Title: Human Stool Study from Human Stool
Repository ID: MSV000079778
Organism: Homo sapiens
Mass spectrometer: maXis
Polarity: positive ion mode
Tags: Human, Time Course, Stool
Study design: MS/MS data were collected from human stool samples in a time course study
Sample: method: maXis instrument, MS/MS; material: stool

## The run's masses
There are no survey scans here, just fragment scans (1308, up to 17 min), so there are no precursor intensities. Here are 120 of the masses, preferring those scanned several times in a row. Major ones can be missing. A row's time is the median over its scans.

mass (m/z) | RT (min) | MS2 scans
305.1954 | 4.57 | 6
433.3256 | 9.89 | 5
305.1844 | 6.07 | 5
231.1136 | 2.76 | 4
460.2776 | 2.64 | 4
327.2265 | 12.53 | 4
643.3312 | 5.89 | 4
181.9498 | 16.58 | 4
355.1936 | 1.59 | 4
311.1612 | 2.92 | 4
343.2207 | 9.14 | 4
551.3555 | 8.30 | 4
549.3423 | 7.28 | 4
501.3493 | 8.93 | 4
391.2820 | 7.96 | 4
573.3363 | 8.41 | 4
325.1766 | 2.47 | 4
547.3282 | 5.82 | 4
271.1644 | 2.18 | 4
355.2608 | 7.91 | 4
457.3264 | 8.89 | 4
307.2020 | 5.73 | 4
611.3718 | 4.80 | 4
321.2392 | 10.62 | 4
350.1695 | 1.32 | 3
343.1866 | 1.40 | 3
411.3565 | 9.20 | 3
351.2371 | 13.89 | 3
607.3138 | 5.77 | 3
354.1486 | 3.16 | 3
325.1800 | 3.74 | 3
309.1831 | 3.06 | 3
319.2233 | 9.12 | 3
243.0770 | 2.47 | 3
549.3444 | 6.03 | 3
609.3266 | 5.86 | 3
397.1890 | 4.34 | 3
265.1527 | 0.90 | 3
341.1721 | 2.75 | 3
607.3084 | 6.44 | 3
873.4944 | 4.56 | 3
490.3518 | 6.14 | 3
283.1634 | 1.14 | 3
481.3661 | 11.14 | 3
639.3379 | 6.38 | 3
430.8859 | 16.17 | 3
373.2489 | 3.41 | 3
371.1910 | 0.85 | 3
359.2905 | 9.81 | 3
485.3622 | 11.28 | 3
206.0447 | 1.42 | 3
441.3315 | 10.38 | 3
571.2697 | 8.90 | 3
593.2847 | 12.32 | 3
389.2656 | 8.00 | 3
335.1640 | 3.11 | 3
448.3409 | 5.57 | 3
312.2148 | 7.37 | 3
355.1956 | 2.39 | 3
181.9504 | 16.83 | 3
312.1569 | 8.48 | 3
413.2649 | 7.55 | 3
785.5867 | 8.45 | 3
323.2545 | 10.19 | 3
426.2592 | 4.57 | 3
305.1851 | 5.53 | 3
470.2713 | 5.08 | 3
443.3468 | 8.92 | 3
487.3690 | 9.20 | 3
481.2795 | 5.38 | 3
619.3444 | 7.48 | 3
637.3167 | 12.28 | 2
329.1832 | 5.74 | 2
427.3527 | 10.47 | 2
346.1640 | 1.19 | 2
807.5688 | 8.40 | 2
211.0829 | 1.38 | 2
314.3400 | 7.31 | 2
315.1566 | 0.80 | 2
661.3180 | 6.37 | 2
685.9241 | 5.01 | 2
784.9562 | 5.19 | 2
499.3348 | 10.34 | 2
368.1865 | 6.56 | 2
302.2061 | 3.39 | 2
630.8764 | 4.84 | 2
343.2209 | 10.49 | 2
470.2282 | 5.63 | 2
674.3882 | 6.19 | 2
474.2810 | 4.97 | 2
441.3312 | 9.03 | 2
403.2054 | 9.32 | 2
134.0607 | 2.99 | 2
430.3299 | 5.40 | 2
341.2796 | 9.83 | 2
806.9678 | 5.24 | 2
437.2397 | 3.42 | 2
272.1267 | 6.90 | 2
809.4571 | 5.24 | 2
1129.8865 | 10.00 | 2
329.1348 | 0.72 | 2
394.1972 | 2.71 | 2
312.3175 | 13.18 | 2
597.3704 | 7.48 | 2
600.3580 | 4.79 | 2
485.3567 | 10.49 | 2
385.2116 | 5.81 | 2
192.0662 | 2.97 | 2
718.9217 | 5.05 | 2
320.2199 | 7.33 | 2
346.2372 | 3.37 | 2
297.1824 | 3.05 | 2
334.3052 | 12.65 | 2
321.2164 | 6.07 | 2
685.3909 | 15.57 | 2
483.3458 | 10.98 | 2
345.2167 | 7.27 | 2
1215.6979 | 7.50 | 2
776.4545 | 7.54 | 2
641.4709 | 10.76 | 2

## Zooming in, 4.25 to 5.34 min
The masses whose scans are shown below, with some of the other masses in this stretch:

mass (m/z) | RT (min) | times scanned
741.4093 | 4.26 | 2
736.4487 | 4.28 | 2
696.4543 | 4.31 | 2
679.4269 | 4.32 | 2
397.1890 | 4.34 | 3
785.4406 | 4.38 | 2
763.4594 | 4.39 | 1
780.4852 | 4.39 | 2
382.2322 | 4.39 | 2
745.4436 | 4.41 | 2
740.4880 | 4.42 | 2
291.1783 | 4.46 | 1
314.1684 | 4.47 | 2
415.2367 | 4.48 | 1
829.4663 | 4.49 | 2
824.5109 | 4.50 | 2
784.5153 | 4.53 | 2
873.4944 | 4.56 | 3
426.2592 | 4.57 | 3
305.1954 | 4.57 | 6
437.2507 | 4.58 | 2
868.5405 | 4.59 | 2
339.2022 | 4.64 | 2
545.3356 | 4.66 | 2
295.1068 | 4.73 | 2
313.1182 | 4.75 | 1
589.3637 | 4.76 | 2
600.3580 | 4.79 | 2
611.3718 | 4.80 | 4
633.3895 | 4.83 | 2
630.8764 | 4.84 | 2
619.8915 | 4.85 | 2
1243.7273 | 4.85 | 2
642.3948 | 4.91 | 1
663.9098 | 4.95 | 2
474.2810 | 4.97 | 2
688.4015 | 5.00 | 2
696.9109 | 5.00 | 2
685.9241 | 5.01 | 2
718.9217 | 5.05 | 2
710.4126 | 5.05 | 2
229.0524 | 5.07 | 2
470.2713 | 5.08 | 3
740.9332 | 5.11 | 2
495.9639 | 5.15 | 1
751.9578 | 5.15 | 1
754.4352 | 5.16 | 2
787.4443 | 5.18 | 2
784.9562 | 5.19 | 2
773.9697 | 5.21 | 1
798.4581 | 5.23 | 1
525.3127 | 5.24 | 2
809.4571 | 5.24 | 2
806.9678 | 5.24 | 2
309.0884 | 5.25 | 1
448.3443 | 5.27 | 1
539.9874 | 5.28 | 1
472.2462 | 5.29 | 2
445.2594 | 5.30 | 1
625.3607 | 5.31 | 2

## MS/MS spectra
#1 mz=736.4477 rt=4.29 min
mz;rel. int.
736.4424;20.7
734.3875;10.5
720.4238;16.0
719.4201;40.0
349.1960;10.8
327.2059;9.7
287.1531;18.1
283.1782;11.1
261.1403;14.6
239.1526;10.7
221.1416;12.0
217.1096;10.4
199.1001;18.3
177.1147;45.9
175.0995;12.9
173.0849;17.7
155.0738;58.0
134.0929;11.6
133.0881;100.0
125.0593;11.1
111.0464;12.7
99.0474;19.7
Mass differences fit NH3 to 719.4201. Small ions: 125.0593 C7H9O2+. No confident formula. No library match.

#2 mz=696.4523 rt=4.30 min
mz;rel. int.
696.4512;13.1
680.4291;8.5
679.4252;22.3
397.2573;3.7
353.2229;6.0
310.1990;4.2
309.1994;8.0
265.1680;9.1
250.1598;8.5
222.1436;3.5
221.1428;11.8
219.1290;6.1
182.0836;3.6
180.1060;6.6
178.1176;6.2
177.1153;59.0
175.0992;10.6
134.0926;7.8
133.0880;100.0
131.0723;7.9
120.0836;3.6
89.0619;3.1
Mass differences fit NH3 to 679.4252. Ion formula probably C34H66NO13+. The call may need more than this one scan.

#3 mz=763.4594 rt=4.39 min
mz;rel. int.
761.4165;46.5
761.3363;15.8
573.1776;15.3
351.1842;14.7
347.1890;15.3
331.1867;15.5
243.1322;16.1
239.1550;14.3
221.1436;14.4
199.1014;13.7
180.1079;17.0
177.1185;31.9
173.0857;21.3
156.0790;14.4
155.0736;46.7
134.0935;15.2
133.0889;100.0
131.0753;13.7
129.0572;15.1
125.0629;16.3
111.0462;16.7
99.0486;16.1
No confident formula. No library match.

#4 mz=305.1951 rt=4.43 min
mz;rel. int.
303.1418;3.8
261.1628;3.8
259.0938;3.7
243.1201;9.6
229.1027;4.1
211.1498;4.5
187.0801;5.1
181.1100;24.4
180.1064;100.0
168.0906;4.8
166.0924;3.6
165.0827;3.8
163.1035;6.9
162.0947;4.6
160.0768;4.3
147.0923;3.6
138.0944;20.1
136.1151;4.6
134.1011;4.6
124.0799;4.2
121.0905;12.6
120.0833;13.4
Ion formula probably C16H25N4O2+. Much of the strong signal is not assigned to this ion.

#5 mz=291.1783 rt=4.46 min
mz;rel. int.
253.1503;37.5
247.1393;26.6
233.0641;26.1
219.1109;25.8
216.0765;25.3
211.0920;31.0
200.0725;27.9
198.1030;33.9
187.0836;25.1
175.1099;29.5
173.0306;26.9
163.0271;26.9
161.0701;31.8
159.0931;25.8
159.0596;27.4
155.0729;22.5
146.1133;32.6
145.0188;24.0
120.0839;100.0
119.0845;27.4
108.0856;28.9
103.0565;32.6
Small ions: 119.0845 C9H11+. No confident formula. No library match.

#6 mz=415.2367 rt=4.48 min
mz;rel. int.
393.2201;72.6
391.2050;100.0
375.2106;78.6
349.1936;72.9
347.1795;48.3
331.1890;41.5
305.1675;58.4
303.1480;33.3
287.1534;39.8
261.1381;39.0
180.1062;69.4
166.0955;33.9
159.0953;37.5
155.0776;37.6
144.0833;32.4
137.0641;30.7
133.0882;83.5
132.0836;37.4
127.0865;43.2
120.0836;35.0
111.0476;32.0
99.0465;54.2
Small ions: 127.0865 C6H11N2O+. No confident formula. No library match.

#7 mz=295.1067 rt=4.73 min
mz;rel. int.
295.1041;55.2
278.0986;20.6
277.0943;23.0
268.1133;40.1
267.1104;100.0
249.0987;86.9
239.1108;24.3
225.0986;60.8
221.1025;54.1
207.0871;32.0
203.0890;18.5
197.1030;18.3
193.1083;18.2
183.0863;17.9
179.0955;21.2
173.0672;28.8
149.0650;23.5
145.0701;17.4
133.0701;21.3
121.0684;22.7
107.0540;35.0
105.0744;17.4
Mass differences fit CO to 267.1104. Peaks explained: 267.1104 C16H15N2O2+, 249.0987 C16H13N2O+. Ion C17H15N2O3+, likely [M+H]+ of C17H14N2O3; structure open. Much of the strong signal is not assigned to this ion.

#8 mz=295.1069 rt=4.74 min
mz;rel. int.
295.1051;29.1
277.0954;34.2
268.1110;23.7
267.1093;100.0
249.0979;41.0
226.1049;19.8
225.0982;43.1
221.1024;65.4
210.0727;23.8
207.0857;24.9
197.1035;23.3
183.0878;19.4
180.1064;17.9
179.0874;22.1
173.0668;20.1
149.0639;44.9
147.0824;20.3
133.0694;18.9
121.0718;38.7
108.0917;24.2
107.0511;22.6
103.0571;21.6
Mass differences fit H2O to 277.0954. Fragments: 277.0954 C17H13N2O2+, 267.1093 C16H15N2O2+. Ion formula probably C17H15N2O3+. Much of the strong signal is not assigned to this ion.

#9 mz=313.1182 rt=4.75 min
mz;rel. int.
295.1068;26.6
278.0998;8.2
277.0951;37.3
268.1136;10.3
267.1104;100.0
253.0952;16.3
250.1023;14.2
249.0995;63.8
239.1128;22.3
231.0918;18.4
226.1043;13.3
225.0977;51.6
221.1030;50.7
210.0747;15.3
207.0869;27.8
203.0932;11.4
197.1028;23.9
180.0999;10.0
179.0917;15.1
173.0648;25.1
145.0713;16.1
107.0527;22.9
Mass differences fit H2O to 295.1068. Candidate ion formulas, none certain: C17H17N2O4+ 0.54. The first would be C17H16N2O4 as [M+H]+. If C17H17N2O4+: fragments: 267.1104 C16H15N2O2+, 249.0995 C16H13N2O+. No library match.

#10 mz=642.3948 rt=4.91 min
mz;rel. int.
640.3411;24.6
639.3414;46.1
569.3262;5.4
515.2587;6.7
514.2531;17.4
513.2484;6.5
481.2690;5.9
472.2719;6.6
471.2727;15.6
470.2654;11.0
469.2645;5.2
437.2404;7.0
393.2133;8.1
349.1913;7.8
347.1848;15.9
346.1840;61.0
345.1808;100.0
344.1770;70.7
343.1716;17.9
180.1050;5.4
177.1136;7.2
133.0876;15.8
Candidate ion formulas, none certain: C37H56NO8+ 0.11. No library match.

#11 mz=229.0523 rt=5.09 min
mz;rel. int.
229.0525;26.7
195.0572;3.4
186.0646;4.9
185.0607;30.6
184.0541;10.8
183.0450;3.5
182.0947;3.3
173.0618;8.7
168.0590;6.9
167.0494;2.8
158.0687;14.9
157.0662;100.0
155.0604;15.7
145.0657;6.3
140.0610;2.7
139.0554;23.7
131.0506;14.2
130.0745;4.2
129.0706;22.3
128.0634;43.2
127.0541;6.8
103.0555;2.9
Candidate ion formulas, none certain: C10H13O4S+ 0.76. The first would be C10H12O4S as [M+H]+. If C10H13O4S+: peaks explained: 185.0607 C9H13O2S+, 157.0662 C8H13OS+, 131.0506 C6H11OS+. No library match.

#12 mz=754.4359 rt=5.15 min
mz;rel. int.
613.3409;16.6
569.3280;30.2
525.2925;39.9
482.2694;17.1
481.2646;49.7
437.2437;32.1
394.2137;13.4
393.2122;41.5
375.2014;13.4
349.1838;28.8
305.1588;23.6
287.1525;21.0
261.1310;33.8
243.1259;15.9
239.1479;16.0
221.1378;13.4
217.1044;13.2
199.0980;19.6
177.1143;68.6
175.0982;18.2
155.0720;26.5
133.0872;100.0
Candidate ion formulas, none certain: C41H66NNaO8P+ 0.13. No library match.

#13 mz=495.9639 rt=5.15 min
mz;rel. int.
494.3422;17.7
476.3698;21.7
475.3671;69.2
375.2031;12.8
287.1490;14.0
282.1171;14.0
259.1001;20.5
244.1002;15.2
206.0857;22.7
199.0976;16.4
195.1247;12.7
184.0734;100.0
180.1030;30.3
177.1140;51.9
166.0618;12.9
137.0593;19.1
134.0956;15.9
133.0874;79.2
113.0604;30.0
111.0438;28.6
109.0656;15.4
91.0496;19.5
Small ions: 134.0956 C9H12N+, 111.0438 C6H7O2+. No confident formula. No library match.

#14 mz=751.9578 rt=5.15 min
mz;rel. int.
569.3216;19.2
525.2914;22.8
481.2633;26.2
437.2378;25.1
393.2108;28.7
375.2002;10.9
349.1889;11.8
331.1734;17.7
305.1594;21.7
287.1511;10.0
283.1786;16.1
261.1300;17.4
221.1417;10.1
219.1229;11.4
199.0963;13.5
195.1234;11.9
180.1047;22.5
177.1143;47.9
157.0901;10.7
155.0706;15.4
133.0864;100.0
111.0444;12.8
Small ions: 111.0444 C6H7O2+. No confident formula. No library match.

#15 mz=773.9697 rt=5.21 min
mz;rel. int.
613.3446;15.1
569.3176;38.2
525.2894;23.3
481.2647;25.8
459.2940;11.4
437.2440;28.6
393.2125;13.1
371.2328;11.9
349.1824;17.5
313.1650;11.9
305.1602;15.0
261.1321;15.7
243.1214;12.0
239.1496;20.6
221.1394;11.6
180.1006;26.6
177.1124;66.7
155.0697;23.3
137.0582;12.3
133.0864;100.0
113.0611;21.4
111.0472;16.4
Small ions: 155.0697 C8H11O3+. No confident formula. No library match.

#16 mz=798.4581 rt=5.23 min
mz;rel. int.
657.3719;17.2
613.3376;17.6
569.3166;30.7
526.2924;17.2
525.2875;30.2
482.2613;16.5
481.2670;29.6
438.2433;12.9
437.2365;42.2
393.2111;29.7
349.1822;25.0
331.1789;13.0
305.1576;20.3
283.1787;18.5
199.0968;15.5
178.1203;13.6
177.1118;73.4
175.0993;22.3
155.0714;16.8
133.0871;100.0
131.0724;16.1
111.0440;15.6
Fragments: 525.2875 C24H45O12+, 437.2365 C20H37O10+, 393.2111 C18H33O9+, 349.1822 C16H29O8+, 305.1576 C14H25O7+, 177.1118 C8H17O4+. Ion formula probably C41H68NO14+. Likely class: Steroids and steroid derivatives.

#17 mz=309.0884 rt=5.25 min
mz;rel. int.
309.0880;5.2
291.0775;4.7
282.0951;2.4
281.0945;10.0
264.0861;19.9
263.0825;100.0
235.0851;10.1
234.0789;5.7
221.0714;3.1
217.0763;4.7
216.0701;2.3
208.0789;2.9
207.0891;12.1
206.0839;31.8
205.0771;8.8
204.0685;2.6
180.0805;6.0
Ion formula probably C17H14ClN4+. The call may need more than this one scan.

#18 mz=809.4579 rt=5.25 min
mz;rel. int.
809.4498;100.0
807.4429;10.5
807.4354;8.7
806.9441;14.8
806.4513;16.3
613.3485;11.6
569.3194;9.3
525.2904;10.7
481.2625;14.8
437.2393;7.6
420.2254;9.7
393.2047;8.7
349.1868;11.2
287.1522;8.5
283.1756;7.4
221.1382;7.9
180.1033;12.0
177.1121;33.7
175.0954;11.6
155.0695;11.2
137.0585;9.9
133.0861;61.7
No confident formula. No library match.

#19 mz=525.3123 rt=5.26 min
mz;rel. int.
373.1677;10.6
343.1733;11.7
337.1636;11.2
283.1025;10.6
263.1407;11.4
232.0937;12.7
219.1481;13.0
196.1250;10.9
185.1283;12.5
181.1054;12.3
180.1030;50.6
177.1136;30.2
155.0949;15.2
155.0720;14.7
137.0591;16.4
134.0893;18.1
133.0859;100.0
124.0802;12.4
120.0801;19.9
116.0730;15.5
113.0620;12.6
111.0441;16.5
Small ions: 120.0801 C8H10N+, 111.0441 C6H7O2+. Commonly read as 120.0801 (phenylalanine immonium), though other structures fit. No confident formula. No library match.

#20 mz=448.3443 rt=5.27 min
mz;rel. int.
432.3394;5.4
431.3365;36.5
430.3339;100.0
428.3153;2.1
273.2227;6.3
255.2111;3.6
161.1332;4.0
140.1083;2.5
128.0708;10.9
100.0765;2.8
Mass differences fit H2O to 430.3339. Small ions: 128.0708 C6H10NO2+. No confident formula. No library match.

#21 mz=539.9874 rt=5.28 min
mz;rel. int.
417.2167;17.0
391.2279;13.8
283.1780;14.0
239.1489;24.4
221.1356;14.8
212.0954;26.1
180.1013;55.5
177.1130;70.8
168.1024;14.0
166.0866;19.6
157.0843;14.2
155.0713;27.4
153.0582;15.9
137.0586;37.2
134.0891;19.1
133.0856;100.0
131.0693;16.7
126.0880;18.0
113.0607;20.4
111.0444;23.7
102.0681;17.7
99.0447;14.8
Small ions: 133.0856 C6H13O3+, 111.0444 C6H7O2+. Commonly read as 133.0856 (polyethylene glycol unit), though other structures fit. No confident formula. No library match.

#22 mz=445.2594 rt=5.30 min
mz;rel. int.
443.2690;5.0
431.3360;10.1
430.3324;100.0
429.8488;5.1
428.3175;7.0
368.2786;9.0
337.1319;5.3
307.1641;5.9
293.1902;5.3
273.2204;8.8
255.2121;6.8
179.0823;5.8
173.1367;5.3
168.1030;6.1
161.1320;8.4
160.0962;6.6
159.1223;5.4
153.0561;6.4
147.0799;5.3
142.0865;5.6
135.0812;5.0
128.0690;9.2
Small ions: 161.1320 C12H17+, 160.0962 C7H14NO3+, 159.1223 C6H15N4O+. No confident formula. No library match.

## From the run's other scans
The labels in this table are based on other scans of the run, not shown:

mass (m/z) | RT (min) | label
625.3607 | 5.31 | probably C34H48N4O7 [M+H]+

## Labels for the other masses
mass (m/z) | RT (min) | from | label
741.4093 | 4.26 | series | likely an ethoxylated polymer, in a series with steps of C2H4O
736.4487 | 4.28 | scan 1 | not assigned
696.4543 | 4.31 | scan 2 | tentatively C34H66NO13+
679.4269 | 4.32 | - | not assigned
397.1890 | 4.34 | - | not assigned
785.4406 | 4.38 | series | likely an ethoxylated polymer, in a series with steps of C2H4O
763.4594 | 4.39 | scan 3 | not assigned
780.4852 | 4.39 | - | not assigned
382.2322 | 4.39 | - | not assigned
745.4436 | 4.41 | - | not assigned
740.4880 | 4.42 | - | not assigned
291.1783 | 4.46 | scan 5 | not assigned
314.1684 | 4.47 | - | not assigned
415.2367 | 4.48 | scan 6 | not assigned
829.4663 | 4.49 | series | likely an ethoxylated polymer, in a series with steps of C2H4O
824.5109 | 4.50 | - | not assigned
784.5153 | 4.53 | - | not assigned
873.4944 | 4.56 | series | likely an ethoxylated polymer, in a series with steps of C2H4O
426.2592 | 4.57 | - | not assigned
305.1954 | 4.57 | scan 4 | tentatively C16H25N4O2+ (the spectrum may be mixed)
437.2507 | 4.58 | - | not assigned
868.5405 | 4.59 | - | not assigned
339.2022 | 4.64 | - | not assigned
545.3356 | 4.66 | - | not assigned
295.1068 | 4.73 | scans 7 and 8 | probably C17H14N2O3 [M+H]+ (the spectrum may be mixed)
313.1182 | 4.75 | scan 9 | not assigned
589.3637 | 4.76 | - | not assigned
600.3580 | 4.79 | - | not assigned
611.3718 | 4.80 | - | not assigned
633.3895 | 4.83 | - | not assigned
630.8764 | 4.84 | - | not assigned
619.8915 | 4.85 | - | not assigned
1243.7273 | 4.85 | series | likely an ethoxylated polymer, in a series with steps of C2H4O
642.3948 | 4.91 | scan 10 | not assigned
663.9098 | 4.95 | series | likely an ethoxylated polymer, in a series with steps of C2H4O
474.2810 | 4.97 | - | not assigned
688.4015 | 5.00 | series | likely an ethoxylated polymer, in a series with steps of C2H4O
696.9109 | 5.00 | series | likely an ethoxylated polymer, in a series with steps of C2H4O
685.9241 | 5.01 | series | likely an ethoxylated polymer, in a series with steps of C2H4O
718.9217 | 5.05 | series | likely an ethoxylated polymer, in a series with steps of C2H4O
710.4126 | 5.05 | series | likely an ethoxylated polymer, in a series with steps of C2H4O
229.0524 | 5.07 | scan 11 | not assigned
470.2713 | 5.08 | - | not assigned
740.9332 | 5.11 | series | likely an ethoxylated polymer, in a series with steps of C2H4O
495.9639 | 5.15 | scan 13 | not assigned
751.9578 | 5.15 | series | likely an ethoxylated polymer, in a series with steps of C2H4O
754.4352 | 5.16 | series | likely an ethoxylated polymer, in a series with steps of C2H4O
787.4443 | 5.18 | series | likely an ethoxylated polymer, in a series with steps of C2H4O
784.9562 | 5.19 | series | likely an ethoxylated polymer, in a series with steps of C2H4O
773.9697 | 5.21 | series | likely an ethoxylated polymer, in a series with steps of C2H4O
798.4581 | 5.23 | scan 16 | tentatively C41H68NO14+, in a PEG-type series, so probably a contaminant
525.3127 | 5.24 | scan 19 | not assigned
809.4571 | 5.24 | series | likely an ethoxylated polymer, in a series with steps of C2H4O
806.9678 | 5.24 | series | likely an ethoxylated polymer, in a series with steps of C2H4O
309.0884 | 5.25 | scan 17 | tentatively C17H14ClN4+
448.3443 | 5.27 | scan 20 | not assigned
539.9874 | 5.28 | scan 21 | not assigned
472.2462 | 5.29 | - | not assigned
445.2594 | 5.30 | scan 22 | not assigned